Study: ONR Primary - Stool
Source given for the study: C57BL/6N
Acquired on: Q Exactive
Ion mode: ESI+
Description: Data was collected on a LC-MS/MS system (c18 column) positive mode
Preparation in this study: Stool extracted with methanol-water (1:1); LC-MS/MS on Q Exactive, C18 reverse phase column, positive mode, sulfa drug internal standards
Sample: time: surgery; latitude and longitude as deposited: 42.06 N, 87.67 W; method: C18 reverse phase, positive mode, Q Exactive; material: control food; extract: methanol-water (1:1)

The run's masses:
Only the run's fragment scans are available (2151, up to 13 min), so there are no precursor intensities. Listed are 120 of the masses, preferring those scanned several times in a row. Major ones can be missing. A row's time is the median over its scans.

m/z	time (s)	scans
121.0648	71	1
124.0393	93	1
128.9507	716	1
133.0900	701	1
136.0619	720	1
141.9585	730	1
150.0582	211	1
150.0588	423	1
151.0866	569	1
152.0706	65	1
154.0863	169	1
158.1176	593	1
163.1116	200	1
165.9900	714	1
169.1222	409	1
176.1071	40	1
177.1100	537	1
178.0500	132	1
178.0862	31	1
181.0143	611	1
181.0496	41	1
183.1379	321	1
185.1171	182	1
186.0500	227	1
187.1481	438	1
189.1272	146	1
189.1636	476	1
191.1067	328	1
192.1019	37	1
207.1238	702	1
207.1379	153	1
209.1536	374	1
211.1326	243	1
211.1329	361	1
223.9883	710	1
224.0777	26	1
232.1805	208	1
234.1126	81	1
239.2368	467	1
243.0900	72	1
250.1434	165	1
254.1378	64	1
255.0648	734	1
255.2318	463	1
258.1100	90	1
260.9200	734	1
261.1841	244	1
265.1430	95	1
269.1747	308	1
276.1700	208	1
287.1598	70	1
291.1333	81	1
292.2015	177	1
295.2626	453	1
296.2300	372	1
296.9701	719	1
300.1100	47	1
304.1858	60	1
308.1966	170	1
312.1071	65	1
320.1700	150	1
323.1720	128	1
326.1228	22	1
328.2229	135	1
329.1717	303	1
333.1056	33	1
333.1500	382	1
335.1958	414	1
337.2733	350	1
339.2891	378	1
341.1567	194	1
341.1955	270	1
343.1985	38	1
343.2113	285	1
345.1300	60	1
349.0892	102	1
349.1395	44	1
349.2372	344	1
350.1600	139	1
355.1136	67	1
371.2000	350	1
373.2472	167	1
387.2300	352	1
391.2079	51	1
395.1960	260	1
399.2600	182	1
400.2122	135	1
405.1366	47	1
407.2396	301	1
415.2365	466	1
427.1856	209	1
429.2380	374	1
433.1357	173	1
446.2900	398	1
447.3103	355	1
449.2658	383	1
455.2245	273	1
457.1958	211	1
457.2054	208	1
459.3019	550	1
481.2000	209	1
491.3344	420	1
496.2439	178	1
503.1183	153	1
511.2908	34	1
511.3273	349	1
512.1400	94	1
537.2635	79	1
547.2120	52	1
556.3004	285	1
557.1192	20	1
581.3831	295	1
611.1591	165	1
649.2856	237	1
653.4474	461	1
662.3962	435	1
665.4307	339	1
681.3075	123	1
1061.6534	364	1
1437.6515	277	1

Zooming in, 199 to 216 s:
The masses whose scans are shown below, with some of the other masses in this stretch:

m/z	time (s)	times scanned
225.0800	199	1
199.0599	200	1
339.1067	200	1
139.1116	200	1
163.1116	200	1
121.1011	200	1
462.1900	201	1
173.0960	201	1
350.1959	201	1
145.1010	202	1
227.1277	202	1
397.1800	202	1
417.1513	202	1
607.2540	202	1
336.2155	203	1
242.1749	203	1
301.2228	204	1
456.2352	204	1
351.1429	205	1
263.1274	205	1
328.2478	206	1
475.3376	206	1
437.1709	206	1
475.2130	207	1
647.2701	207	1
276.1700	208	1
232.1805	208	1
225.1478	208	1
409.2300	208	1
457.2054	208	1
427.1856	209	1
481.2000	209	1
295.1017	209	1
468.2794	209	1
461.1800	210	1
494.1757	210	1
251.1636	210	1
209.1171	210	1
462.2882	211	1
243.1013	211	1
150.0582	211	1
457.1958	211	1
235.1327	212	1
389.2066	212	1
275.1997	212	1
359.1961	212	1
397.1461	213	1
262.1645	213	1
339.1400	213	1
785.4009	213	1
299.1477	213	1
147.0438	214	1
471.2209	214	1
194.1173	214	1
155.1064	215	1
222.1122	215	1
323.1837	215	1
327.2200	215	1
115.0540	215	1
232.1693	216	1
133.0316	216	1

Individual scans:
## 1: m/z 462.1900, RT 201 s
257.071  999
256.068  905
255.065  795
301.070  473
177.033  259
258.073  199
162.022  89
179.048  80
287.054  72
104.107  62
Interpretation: Candidate ion formulas, none certain: C19H32N3O8S+, score 0.47. Small ions: 104.107 C5H14NO+.

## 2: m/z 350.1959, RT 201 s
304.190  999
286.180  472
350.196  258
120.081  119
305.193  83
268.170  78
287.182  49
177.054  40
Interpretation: C19H28NO5+; most likely C19H27NO5 as [M+H]+. No structure assigned. Likely class: Carboxylic acids and derivatives.
Peak formulas, by exact mass:
350.196 precursor
304.190 C18H26NO3+
286.180 C18H24NO2+
268.170 C18H22NO+
177.054 C10H9O3+
120.081 C8H10N+

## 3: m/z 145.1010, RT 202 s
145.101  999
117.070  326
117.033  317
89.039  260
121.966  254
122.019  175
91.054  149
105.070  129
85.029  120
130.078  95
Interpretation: Ion formula C11H13+; adduct and structure open. This scan alone may not settle the call.

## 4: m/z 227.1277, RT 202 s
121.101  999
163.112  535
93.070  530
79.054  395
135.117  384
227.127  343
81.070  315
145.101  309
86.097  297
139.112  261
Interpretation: Losses from the precursor: CH2O2 + H2O to 163.112, C6H10O4 to 81.070. Small ions: 163.112 C11H15O+, 139.112 C9H15O+, 135.117 C10H15+, 121.101 C9H13+, 93.070 C7H9+, 86.097 C5H12N+, 81.070 C6H9+, 79.054 C6H7+. Commonly read as 86.097 (leucine or isoleucine immonium), though other structures fit.

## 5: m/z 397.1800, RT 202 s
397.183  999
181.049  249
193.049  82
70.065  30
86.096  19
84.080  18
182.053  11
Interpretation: Small ions: 86.096 C5H12N+, 84.080 C5H10N+, 70.065 C4H8N+.

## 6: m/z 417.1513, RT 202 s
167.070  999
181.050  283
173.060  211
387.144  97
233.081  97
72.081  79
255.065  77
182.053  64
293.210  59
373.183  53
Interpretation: Small ions: 72.081 C4H10N+.

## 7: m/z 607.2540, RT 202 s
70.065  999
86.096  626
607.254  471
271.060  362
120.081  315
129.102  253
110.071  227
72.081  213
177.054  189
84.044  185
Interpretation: Candidate ion formulas, none certain: C27H39N6O8S+, score 0.10. Small ions: 129.102 C6H13N2O+, 120.081 C8H10N+, 110.071 C5H8N3+, 86.096 C5H12N+, 84.044 C4H6NO+, 72.081 C4H10N+, 70.065 C4H8N+. Commonly read as 120.081 (phenylalanine immonium), 110.071 (histidine immonium), 86.096 (leucine or isoleucine immonium), though other structures fit.

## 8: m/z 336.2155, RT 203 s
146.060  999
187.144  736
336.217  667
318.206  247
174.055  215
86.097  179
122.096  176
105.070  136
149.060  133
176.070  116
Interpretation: Ion formula probably C19H30NO4+. This scan alone may not settle the call.
Peak formulas, by exact mass:
336.217 precursor
318.206 C19H28NO3+
176.070 C10H10NO2+
174.055 C10H8NO2+
149.060 C9H9O2+
146.060 C9H8NO+
122.096 C8H12N+
105.070 C8H9+
86.097 C5H12N+

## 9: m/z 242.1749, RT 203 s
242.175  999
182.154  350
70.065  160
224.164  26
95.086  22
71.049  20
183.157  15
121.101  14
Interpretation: Ion formula C13H24NO3+; adduct and structure open.
Peak formulas, by exact mass:
242.175 precursor
224.164 C13H22NO2+
182.154 C11H20NO+
121.101 C9H13+
95.086 C7H11+
71.049 C4H7O+
70.065 C4H8N+

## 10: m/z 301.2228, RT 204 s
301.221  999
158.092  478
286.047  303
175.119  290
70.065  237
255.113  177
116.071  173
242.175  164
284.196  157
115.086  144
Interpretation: Losses from the precursor: NH3 to 284.196. Small ions: 158.092 C6H12N3O2+, 116.071 C5H10NO2+, 115.086 C5H11N2O+, 70.065 C4H8N+. Commonly read as 70.065 (proline immonium), though other structures fit.

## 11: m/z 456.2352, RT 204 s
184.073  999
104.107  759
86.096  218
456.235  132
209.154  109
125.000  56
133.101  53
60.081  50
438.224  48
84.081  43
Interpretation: C19H39NO9P+; most likely C19H38NO9P as [M+H]+. No structure assigned. Likely class: Glycerophospholipids.
Peak formulas, by exact mass:
456.235 precursor
438.224 C19H37NO8P+
209.154 C13H21O2+
184.073 C5H15NO4P+
133.101 C10H13+
125.000 C2H6O4P+
104.107 C5H14NO+
86.096 C5H12N+
84.081 C5H10N+
60.081 C3H10N+
Structure candidates for C19H38NO9P [M+H]+, most likely first:
CCOC(=O)CCCCCCCC(=O)OCC(O)COP(=O)([O-])OCC[N+](C)(C)C (in silico) 13%
other 87%

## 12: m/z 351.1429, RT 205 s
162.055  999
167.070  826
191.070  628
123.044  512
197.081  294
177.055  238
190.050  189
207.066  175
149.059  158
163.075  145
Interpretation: C18H23O7+; most likely C18H22O7 as [M+H]+. No structure assigned.
Peak formulas, by exact mass:
207.066 C11H11O4+
197.081 C10H13O4+
191.070 C11H11O3+
177.055 C10H9O3+
167.070 C9H11O3+
163.075 C10H11O2+
149.059 C9H9O2+
123.044 C7H7O2+

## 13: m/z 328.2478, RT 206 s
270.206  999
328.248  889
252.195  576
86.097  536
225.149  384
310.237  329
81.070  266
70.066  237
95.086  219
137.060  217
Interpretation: Ion formula C18H34NO4+; adduct and structure open.
Peak formulas, by exact mass:
328.248 precursor
310.237 C18H32NO3+
270.206 C15H28NO3+
252.195 C15H26NO2+
225.149 C13H21O3+
137.060 C8H9O2+
95.086 C7H11+
86.097 C5H12N+
81.070 C6H9+
70.066 C4H8N+

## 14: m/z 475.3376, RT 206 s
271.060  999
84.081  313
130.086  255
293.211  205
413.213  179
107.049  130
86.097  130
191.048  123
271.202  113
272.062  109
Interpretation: Small ions: 130.086 C6H12NO2+, 107.049 C7H7O+, 86.097 C5H12N+, 84.081 C5H10N+. Commonly read as 84.081 (lysine or pipecolate immonium), though other structures fit.

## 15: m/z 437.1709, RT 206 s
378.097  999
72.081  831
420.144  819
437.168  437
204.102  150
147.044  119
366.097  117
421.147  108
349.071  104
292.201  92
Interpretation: Ion formula probably C24H25N2O6+. This scan alone may not settle the call.
Peak formulas, by exact mass:
437.168 precursor
420.144 C24H22NO6+
378.097 C21H16NO6+
366.097 C20H16NO6+
349.071 C20H13O6+
204.102 C12H14NO2+
147.044 C9H7O2+
72.081 C4H10N+

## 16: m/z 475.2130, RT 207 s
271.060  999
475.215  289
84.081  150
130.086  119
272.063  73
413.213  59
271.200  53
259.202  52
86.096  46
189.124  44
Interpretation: Small ions: 130.086 C6H12NO2+, 84.081 C5H10N+.

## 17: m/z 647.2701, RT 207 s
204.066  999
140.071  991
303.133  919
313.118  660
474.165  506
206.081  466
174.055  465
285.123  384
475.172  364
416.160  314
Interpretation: C34H39N4O9+; most likely C34H38N4O9 as [M+H]+. No structure assigned. Likely class: Tetrapyrroles and derivatives.
Peak formulas, by exact mass:
475.172 C23H27N2O9+
474.165 C26H24N3O6+
416.160 C24H22N3O4+
313.118 C17H17N2O4+
303.133 C16H19N2O4+
285.123 C16H17N2O3+
206.081 C11H12NO3+
204.066 C11H10NO3+
174.055 C10H8NO2+
140.071 C7H10NO2+
Structure candidates for C34H38N4O9 [M+H]+, most likely first:
COC(=O)C1C(=O)c2c([nH]c(Cc3[nH]c(C=O)c(C)c3CCO)c2C)C1c1[nH]c(C=C2NC(=O)C(CO)=C2C)c(C)c1CCC(=O)O (in silico) 15%
other 85%

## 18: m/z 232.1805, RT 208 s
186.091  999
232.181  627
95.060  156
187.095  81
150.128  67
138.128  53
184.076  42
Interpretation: Ion formula probably C14H22N3+. This spectrum alone may not be enough to confirm it. Some main peaks are unassigned, so the spectrum may be mixed.

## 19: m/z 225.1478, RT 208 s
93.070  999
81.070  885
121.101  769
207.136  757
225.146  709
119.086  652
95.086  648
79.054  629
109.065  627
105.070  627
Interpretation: Small ions: 121.101 C9H13+, 119.086 C9H11+, 109.065 C7H9O+, 105.070 C8H9+, 95.086 C7H11+, 93.070 C7H9+, 81.070 C6H9+, 79.054 C6H7+.

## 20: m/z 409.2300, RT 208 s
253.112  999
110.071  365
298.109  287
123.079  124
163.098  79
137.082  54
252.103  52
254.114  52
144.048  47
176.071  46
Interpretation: Small ions: 163.098 C8H11N4+, 137.082 C6H9N4+, 110.071 C5H8N3+. Commonly read as 110.071 (histidine immonium), though other structures fit.

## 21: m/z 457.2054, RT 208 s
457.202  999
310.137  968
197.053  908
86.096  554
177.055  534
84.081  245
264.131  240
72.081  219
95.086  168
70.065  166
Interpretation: Small ions: 95.086 C7H11+, 86.096 C5H12N+, 84.081 C5H10N+, 72.081 C4H10N+, 70.065 C4H8N+. Commonly read as 84.081 (lysine or pipecolate immonium), 70.065 (proline immonium), though other structures fit.

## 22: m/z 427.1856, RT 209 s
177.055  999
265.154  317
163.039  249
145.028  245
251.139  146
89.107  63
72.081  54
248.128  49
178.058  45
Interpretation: C23H27N2O6+; most likely C23H26N2O6 as [M+H]+. No structure assigned. Likely class: Phenols.
Peak formulas, by exact mass:
265.154 C14H21N2O3+
251.139 C13H19N2O3+
248.128 C14H18NO3+
177.055 C10H9O3+
163.039 C9H7O3+
145.028 C9H5O2+
89.107 C4H13N2+
72.081 C4H10N+
Structure candidates for C23H26N2O6 [M+H]+, most likely first:
COc1cc(C=CC(=O)NCCCCNC(=O)C=Cc2ccc(O)c(O)c2)ccc1O (in silico) 20%
other 80%

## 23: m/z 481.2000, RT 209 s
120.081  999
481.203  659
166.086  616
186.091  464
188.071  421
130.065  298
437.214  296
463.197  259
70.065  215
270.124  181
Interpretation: Candidate ion formulas, none certain: C23H33N2O7S+, score 0.15. Small ions: 130.065 C9H8N+, 120.081 C8H10N+, 70.065 C4H8N+. Commonly read as 130.065 (indole methylene), 120.081 (phenylalanine immonium), 70.065 (proline immonium), though other structures fit.

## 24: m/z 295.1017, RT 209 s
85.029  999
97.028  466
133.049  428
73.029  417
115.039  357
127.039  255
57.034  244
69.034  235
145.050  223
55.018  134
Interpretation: Ion formula C11H19O9+; adduct and structure open.
Peak formulas, by exact mass:
145.050 C6H9O4+
133.049 C5H9O4+
127.039 C6H7O3+
115.039 C5H7O3+
97.028 C5H5O2+
85.029 C4H5O2+
73.029 C3H5O2+
69.034 C4H5O+
57.034 C3H5O+
55.018 C3H3O+
Structure candidates for C11H20O10 [M+H-H2O]+, most likely first:
Vicianose, OC1COC(OCC2OC(O)C(O)C(O)C2O)C(O)C1O 15%
O=CC(O)C(O)C(O)COC1OC(CO)C(O)C(O)C1O 3%
other 82%

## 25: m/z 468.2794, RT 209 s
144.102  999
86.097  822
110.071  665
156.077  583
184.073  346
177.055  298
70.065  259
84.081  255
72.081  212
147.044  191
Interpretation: Small ions: 156.077 C6H10N3O2+, 144.102 C7H14NO2+, 110.071 C5H8N3+, 86.097 C5H12N+, 84.081 C5H10N+, 72.081 C4H10N+, 70.065 C4H8N+. Commonly read as 110.071 (histidine immonium), 84.081 (lysine or pipecolate immonium), 70.065 (proline immonium), though other structures fit.

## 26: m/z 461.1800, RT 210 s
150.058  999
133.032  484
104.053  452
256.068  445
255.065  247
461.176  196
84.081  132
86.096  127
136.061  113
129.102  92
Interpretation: Small ions: 136.061 C5H6N5+, 129.102 C6H13N2O+, 86.096 C5H12N+, 84.081 C5H10N+.

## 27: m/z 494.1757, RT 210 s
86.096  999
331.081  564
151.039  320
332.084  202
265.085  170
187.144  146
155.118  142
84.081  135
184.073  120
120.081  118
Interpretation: Small ions: 155.118 C8H15N2O+, 120.081 C8H10N+, 86.096 C5H12N+, 84.081 C5H10N+.

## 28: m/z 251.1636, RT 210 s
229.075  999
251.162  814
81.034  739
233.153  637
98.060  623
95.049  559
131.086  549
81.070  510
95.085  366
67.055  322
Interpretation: Losses from the precursor: H2O to 233.153. Small ions: 131.086 C10H11+, 95.085 C7H11+, 95.049 C6H7O+, 81.070 C6H9+, 81.034 C5H5O+, 67.055 C5H7+.

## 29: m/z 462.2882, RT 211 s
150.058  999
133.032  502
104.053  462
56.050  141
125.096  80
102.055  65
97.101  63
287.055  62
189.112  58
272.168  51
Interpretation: Ion formula probably C23H44NO6S+.
Peak formulas, by exact mass:
272.168 C14H26NO2S+
189.112 C9H17O4+
150.058 C5H12NO2S+
133.032 C5H9O2S+
125.096 C8H13O+
104.053 C4H10NS+
102.055 C4H8NO2+
97.101 C7H13+
56.050 C3H6N+

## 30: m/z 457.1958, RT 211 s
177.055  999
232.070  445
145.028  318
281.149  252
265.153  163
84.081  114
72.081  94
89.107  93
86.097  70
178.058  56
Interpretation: C24H29N2O7+; most likely C24H28N2O7 as [M+H]+. No structure assigned. Likely class: Cinnamic acids and derivatives.
Peak formulas, by exact mass:
281.149 C14H21N2O4+
177.055 C10H9O3+
145.028 C9H5O2+
89.107 C4H13N2+
86.097 C5H12N+
84.081 C5H10N+
72.081 C4H10N+

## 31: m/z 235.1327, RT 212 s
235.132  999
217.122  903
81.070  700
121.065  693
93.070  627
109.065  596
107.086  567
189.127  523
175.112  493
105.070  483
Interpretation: Ion formula C14H19O3+; adduct and structure open.
Peak formulas, by exact mass:
235.132 precursor
217.122 C14H17O2+
189.127 C13H17O+
175.112 C12H15O+
121.065 C8H9O+
109.065 C7H9O+
107.086 C8H11+
105.070 C8H9+
93.070 C7H9+
81.070 C6H9+

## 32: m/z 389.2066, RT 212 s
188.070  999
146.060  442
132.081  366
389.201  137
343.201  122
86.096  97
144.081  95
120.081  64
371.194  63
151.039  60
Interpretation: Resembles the [M+H]+ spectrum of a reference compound (CCC(C)C(NC(Cc1c[nH]c2ccccc12)C(=O)O)C(=O)O, m/z 319.1652); the precursor differs by +C4H6O. (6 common, 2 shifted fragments) Ion C21H29N2O5+, neutral C21H28N2O5. Treat the relationship as a lead only.
Peak formulas, by exact mass:
343.201 C20H27N2O3+
188.070 C11H10NO2+
146.060 C9H8NO+
144.081 C10H10N+
132.081 C9H10N+
86.096 C5H12N+

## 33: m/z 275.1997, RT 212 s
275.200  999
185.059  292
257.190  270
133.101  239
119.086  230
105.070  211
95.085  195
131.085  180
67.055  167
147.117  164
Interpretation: Ion formula C18H27O2+; adduct and structure open. Likely class: Fatty Acyls.
Peak formulas, by exact mass:
275.200 precursor
257.190 C18H25O+
147.117 C11H15+
133.101 C10H13+
131.085 C10H11+
119.086 C9H11+
105.070 C8H9+
95.085 C7H11+
67.055 C5H7+

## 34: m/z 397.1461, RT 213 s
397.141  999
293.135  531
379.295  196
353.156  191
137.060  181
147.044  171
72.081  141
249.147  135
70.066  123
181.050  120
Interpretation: Losses from the precursor: CO2 to 353.156. Small ions: 137.060 C8H9O2+, 72.081 C4H10N+, 70.066 C4H8N+. Commonly read as 70.066 (proline immonium), though other structures fit.

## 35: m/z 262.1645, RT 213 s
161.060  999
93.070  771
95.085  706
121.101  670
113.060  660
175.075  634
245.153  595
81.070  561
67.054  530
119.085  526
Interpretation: Ion formula probably C12H24NO5+. This scan alone may not settle the call.
Peak formulas, by exact mass:
121.101 C9H13+
119.085 C9H11+
113.060 C6H9O2+
95.085 C7H11+
93.070 C7H9+
81.070 C6H9+
67.054 C5H7+

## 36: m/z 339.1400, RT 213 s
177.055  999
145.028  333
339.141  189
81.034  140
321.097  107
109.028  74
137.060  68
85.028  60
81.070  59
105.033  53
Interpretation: Small ions: 109.028 C6H5O2+, 85.028 C4H5O2+, 81.070 C6H9+, 81.034 C5H5O+.

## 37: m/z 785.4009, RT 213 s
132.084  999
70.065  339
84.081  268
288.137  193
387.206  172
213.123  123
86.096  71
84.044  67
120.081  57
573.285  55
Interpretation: C38H57N8O8S+; most likely C38H56N8O8S as [M+H]+. No structure assigned.
Peak formulas, by exact mass:
288.137 C12H22N3O3S+
132.084 C6H14NS+
120.081 C8H10N+
86.096 C5H12N+
84.081 C5H10N+
84.044 C4H6NO+
70.065 C4H8N+
Structure candidates for C38H56N8O8S [M+H]+, most likely first:
CSCCC(C(=O)NC(CCC(N)=O)C(=O)NC(C(=O)NC(Cc1c[nH]c2ccccc12)C(=O)N1CCCC1C(=O)N1CCCC1C(=O)O)C(C)C)N(C)C (in silico) 10%
other 90%

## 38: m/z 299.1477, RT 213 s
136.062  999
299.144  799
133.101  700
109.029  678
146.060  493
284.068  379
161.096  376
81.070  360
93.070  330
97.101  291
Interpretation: Small ions: 136.062 C5H6N5+, 133.101 C10H13+, 109.029 C6H5O2+, 97.101 C7H13+, 93.070 C7H9+, 81.070 C6H9+. Commonly read as 136.062 (protonated adenine), though other structures fit.

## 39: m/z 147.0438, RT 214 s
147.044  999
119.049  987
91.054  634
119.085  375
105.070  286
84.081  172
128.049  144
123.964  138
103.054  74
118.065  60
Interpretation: Losses from the precursor: CO to 119.049. Small ions: 103.054 C8H7+, 91.054 C7H7+, 84.081 C5H10N+. Commonly read as 91.054 (benzyl or tropylium), 84.081 (lysine or pipecolate immonium), though other structures fit.

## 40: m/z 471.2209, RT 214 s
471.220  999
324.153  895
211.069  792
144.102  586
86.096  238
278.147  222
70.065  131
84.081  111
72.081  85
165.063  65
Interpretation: C22H32N4NaO6+; most likely C22H32N4O6 as [M+Na]+. No structure assigned.
Peak formulas, by exact mass:
471.220 precursor
324.153 C13H23N3NaO5+
278.147 C12H21N3NaO3+
211.069 C7H12N2NaO4+
165.063 C6H10N2NaO2+
144.102 C7H14NO2+
86.096 C5H12N+
84.081 C5H10N+
72.081 C4H10N+
70.065 C4H8N+

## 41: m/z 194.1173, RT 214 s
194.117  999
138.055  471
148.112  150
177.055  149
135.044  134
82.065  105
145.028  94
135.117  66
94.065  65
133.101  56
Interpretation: C11H16NO2+; most likely C11H15NO2 as [M+H]+. No structure assigned.
Peak formulas, by exact mass:
194.117 precursor
148.112 C10H14N+
138.055 C7H8NO2+
135.117 C10H15+
135.044 C8H7O2+
133.101 C10H13+
94.065 C6H8N+
82.065 C5H8N+
Structure candidates for C11H15NO2 [M+H]+, most likely first:
Isobutamben, CC(C)COC(=O)c1ccc(N)cc1 10%
Butyl 4-aminobenzoate, CCCCOC(=O)c1ccc(N)cc1 4%
other 86%

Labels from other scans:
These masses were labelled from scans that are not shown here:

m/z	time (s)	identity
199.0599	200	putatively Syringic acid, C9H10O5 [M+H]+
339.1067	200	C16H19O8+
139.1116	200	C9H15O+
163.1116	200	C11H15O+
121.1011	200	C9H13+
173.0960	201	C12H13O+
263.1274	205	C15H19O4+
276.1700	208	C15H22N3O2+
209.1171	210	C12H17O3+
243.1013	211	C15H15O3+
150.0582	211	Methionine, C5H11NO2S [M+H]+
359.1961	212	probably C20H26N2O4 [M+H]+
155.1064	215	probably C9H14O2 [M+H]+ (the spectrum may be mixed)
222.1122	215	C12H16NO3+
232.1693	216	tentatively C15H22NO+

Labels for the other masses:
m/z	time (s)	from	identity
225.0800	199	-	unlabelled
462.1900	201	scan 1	unlabelled
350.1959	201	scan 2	probably C19H27NO5 [M+H]+
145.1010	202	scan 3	probably C11H13+
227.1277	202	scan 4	unlabelled
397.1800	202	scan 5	unlabelled
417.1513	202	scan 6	unlabelled
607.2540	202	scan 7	unlabelled
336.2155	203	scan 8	tentatively C19H30NO4+
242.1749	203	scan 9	C13H24NO3+
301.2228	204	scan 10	unlabelled
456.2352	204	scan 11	probably C19H38NO9P [M+H]+
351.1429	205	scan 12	probably C18H22O7 [M+H]+
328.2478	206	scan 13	C18H34NO4+
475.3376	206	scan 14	unlabelled
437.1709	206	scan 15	tentatively C24H25N2O6+
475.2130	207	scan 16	unlabelled
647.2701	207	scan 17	probably C34H38N4O9 [M+H]+
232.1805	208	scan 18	tentatively C14H22N3+ (the spectrum may be mixed)
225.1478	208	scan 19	unlabelled
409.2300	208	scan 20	unlabelled
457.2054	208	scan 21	unlabelled
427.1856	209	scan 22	probably C23H26N2O6 [M+H]+
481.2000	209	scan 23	unlabelled
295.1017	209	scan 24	C11H19O9+
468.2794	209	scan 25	unlabelled
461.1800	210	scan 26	unlabelled
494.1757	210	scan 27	unlabelled
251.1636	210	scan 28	unlabelled
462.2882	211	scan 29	tentatively C23H44NO6S+
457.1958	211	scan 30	probably C24H28N2O7 [M+H]+
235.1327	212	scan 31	C14H19O3+
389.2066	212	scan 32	probably C21H28N2O5 [M+H]+
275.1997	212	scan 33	C18H27O2+
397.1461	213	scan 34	unlabelled
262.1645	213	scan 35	tentatively C12H24NO5+
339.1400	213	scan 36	unlabelled
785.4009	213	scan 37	probably C38H56N8O8S [M+H]+
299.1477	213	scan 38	unlabelled
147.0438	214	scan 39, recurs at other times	unlabelled (perhaps background, or a peak's tail)
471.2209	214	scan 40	probably C22H32N4O6 [M+Na]+
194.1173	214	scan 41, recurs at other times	probably C11H15NO2 [M+H]+ (perhaps background, or a peak's tail)
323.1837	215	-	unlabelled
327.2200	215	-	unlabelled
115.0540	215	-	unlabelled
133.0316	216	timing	probably [M+H-NH3]+ of the molecule that gives 150.0582 (Methionine)

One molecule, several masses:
- At 211 s, 2 masses probably come from one molecule, Methionine (C5H11NO2S): 150.0582 [M+H]+ and 133.0316 [M+H-NH3]+.